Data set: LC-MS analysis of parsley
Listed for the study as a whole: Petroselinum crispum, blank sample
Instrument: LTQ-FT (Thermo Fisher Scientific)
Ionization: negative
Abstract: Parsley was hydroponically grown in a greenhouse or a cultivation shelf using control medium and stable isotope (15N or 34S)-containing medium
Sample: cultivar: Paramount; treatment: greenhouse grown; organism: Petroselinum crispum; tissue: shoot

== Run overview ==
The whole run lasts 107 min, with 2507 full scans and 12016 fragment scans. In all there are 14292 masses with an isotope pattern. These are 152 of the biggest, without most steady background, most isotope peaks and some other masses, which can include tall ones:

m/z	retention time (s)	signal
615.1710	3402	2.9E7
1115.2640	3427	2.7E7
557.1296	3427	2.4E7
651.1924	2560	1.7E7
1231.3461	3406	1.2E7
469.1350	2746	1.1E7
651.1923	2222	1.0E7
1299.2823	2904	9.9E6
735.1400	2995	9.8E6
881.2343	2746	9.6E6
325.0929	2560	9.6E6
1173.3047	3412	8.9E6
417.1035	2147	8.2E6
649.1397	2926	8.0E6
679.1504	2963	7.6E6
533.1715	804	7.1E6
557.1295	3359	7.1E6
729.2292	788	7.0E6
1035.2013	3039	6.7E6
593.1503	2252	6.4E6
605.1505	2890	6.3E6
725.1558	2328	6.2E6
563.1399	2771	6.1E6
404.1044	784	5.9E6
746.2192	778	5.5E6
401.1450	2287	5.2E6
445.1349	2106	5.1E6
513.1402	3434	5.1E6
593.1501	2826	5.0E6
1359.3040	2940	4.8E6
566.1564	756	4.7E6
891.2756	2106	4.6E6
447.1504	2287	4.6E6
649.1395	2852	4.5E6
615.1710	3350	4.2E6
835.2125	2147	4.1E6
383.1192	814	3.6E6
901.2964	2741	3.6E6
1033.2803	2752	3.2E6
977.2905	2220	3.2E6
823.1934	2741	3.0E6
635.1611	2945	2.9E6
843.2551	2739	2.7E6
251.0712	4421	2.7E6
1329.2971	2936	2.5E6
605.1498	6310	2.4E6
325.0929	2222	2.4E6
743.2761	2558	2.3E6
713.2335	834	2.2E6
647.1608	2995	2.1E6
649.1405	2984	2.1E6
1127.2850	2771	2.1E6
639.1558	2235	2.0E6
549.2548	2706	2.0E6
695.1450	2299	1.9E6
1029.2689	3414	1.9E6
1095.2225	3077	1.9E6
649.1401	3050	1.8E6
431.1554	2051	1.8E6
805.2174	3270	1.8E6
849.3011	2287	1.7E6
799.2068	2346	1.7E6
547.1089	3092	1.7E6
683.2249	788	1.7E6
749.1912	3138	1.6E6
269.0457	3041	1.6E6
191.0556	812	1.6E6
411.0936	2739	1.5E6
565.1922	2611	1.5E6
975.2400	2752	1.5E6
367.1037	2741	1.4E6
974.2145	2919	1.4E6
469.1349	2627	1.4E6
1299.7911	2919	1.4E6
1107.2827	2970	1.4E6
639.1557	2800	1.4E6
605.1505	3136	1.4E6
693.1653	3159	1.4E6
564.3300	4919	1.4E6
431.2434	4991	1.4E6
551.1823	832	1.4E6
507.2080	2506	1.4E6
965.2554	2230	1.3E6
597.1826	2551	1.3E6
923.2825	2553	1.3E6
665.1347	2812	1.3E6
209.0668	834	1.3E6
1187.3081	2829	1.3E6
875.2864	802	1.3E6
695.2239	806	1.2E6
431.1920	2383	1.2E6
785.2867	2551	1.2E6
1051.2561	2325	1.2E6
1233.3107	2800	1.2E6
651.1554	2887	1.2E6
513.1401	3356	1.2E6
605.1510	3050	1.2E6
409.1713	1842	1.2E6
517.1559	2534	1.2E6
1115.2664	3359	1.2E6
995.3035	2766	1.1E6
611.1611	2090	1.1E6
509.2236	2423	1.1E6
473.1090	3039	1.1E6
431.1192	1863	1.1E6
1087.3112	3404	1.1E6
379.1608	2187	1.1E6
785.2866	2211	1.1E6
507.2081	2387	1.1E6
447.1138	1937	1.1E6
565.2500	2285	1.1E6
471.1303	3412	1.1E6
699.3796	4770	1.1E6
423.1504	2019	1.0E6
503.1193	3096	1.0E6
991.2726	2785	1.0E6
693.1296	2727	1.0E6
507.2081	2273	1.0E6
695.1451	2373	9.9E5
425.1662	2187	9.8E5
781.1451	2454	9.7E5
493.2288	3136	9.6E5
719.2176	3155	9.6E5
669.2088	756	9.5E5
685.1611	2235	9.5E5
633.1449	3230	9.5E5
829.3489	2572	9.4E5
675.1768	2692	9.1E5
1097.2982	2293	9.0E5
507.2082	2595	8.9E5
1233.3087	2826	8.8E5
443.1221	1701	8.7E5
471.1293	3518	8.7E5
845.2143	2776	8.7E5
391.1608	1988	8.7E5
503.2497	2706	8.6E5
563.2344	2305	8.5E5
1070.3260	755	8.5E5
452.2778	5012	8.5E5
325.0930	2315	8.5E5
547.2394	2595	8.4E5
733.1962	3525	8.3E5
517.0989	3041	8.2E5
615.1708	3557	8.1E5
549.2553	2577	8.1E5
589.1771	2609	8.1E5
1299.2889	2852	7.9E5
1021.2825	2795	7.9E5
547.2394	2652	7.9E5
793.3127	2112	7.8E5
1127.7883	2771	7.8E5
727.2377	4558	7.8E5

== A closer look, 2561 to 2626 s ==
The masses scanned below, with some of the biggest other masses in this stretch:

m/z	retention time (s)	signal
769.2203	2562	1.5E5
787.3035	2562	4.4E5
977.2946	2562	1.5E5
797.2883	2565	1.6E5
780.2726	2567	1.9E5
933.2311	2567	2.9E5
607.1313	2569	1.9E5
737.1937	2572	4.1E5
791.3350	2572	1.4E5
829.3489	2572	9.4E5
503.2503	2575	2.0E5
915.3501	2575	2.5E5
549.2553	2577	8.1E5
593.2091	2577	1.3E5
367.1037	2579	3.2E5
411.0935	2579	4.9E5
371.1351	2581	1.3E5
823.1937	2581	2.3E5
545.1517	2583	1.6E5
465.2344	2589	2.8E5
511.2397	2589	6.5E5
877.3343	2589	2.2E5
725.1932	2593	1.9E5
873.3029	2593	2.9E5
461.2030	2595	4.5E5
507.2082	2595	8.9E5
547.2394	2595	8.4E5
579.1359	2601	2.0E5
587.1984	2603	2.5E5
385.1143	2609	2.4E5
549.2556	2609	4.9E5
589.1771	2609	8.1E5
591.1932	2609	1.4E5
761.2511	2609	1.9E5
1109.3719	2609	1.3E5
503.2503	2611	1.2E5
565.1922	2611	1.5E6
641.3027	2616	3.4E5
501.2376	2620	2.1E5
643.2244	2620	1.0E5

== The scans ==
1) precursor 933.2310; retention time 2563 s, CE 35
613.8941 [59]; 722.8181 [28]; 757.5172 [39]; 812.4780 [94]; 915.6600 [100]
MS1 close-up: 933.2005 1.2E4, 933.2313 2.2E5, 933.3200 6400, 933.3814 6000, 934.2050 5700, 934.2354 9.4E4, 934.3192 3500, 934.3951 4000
Best ion formula, uncertain: C42H45O24-. A better scan would help confirm this. Some main peaks are unassigned, so the spectrum may be mixed.

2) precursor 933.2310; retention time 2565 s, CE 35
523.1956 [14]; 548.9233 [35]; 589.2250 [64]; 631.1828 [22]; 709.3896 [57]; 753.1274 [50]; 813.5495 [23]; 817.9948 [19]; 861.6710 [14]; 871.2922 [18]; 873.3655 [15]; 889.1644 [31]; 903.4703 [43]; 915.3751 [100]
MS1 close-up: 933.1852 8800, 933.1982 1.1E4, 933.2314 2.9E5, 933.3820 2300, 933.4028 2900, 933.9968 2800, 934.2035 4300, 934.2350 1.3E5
Best ion formula, uncertain: C42H45O24-. A better scan would help confirm this. Some main peaks are unassigned, so the spectrum may be mixed.

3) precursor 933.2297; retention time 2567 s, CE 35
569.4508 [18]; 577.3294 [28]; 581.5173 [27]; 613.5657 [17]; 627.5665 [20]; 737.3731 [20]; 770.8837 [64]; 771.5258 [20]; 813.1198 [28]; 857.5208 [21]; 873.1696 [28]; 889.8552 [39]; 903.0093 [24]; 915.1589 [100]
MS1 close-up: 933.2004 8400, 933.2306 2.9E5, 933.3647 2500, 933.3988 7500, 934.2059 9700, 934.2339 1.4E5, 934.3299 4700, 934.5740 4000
Best ion formula, uncertain: C42H45O24-. Some main peaks are unassigned, so the spectrum may be mixed.

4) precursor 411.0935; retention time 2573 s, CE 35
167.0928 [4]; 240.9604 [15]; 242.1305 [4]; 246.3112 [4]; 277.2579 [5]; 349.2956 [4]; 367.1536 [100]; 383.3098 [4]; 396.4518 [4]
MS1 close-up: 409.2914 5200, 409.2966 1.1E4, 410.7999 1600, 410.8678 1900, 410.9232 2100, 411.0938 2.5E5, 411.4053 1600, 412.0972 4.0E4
Best ion formula, uncertain: C18H19O11-. Some main peaks are unassigned, so the spectrum may be mixed.

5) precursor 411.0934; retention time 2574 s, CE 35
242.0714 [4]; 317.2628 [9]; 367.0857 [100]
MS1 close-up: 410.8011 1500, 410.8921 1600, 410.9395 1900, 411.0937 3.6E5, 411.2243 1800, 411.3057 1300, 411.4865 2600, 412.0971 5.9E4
Candidate ion formulas, none certain: C20H16FN4O3S- 0.88. The first would be C20H17FN4O3S as [M-H]-.

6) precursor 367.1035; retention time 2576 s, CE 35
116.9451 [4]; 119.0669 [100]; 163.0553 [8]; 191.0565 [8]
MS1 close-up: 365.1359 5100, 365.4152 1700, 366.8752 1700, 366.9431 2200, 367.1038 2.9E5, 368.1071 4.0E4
Best ion formula, uncertain: C17H19O9-. Some main peaks are unassigned, so the spectrum may be mixed.

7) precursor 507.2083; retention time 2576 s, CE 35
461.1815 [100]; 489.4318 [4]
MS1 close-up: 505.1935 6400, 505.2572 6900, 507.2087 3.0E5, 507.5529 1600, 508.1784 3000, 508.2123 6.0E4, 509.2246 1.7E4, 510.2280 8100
Best ion formula, uncertain: C22H35O13-. A better scan would help confirm this. Some main peaks are unassigned, so the spectrum may be mixed.

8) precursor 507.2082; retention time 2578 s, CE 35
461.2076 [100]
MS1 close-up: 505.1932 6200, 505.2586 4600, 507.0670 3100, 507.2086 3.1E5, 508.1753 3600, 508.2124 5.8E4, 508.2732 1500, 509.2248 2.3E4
Composition C22H35O13-; not identified further. A better scan would help confirm this.

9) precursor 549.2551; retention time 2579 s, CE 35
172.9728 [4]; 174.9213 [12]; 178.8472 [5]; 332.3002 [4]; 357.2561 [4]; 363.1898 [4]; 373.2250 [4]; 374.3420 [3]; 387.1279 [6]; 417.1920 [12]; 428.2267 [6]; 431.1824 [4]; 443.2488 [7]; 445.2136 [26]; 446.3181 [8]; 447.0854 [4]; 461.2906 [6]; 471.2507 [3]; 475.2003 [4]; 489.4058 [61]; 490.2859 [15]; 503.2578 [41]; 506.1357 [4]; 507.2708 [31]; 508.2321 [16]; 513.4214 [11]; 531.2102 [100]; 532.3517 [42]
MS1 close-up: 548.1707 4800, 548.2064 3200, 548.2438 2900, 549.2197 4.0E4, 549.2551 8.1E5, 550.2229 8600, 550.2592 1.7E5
Best ion formula, uncertain: C25H41O13-. Some main peaks are unassigned, so the spectrum may be mixed.

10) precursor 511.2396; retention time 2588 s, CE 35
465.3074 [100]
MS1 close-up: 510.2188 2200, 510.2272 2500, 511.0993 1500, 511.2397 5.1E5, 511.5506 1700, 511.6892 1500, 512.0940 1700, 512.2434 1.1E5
Best ion formula, uncertain: C22H39O13-. This ion alone may not settle the call. Some main peaks are unassigned, so the spectrum may be mixed.

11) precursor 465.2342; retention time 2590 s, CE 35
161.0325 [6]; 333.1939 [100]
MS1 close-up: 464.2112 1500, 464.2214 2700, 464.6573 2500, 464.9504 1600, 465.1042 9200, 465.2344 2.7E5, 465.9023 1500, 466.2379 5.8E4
Best ion formula, uncertain: C21H37O11-.

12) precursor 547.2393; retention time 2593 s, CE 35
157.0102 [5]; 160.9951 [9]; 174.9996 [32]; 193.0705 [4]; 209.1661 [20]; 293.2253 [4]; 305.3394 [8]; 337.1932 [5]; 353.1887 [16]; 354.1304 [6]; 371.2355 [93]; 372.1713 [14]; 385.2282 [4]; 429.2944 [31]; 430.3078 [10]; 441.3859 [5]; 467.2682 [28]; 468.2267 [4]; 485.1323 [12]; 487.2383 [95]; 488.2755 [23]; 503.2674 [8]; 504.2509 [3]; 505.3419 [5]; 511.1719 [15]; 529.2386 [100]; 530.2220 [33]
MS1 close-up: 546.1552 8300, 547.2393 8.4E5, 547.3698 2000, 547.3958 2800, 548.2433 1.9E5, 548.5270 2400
Best ion formula, uncertain: C25H39O13-. A better scan would help confirm this. Some main peaks are unassigned, so the spectrum may be mixed.

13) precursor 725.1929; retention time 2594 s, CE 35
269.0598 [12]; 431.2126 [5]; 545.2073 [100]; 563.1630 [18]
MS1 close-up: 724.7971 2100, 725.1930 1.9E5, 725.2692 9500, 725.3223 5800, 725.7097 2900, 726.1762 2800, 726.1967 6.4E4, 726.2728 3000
Best ion formula, uncertain: C32H37O19-. A better scan would help confirm this.

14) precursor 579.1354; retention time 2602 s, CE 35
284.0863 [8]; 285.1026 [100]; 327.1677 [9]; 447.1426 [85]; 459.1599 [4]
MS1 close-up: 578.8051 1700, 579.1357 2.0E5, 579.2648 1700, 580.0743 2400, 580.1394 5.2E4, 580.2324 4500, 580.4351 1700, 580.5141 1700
Best ion formula, uncertain: C26H27O15-. This ion alone may not settle the call. Some main peaks are unassigned, so the spectrum may be mixed.

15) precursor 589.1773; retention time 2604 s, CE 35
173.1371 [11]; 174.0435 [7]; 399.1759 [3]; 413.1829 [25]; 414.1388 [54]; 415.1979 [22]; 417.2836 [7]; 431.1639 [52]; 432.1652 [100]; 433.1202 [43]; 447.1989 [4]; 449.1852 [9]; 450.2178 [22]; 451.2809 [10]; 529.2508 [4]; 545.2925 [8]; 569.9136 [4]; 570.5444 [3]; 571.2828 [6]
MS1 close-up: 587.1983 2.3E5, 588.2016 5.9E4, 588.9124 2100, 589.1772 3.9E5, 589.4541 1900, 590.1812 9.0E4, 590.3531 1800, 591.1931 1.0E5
Candidate ion formulas, none certain: C33H28F3N2O3S- 0.37.

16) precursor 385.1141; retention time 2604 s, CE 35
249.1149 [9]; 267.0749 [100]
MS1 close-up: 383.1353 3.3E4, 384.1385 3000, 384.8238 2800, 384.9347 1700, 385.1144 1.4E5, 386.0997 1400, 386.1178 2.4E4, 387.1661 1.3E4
Best ion formula, uncertain: C17H21O10-. A better scan would help confirm this. Some main peaks are unassigned, so the spectrum may be mixed.

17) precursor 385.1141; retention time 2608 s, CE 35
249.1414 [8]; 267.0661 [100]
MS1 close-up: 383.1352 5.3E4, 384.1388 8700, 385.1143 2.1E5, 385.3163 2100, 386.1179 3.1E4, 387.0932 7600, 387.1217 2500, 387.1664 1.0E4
Best ion formula, uncertain: C17H21O10-. A better scan would help confirm this.
Fragment ions: 267.0661 C16H11O4-

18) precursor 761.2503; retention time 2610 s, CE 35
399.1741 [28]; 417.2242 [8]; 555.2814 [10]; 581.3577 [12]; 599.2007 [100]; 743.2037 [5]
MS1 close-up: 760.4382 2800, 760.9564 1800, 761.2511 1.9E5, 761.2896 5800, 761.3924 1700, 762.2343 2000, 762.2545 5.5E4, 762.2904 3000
Composition C33H45O20-; not identified further. A better scan would help confirm this.
Fragment ions: 599.2007 C27H35O15-; 417.2242 C31H29O-; 399.1741 C30H23O-

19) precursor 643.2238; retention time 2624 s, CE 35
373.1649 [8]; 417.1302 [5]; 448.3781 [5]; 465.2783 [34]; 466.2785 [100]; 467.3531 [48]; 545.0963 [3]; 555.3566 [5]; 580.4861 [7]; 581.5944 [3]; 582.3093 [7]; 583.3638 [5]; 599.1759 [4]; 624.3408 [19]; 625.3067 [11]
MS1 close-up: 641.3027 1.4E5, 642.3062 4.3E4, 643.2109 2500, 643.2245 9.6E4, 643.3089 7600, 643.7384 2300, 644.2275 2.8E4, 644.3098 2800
Best ion formula, uncertain: C29H39O16-. A better scan would help confirm this. Some main peaks are unassigned, so the spectrum may be mixed.

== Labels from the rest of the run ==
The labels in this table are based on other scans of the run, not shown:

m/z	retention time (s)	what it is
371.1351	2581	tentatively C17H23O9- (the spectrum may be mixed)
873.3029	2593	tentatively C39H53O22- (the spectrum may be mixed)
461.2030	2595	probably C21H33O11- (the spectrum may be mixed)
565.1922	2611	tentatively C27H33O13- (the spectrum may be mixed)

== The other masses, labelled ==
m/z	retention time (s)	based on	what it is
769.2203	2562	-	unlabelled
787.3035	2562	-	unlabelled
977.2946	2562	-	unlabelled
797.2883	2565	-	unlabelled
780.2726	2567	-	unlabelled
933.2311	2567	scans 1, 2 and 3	tentatively C42H45O24- (the spectrum may be mixed)
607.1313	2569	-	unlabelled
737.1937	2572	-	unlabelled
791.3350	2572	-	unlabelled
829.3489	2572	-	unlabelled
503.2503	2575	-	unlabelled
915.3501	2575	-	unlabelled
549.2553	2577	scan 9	tentatively C25H41O13- (the spectrum may be mixed)
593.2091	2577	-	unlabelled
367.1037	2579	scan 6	tentatively C17H19O9- (the spectrum may be mixed)
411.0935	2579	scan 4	tentatively C18H19O11- (the spectrum may be mixed)
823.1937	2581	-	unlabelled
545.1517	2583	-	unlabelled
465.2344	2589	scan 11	tentatively C21H37O11-
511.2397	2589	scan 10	tentatively C22H39O13- (the spectrum may be mixed)
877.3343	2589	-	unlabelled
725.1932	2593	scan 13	tentatively C32H37O19-
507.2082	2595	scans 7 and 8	tentatively C22H35O13- (the spectrum may be mixed)
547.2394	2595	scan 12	tentatively C25H39O13- (the spectrum may be mixed)
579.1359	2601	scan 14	tentatively C26H27O15- (the spectrum may be mixed)
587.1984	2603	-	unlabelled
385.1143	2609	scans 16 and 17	tentatively C17H21O10- (the spectrum may be mixed)
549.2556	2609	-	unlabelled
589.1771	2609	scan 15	unlabelled
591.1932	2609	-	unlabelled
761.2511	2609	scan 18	probably C33H45O20-
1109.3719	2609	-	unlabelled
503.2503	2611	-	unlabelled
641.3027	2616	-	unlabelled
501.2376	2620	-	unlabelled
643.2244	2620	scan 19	tentatively C29H39O16- (the spectrum may be mixed)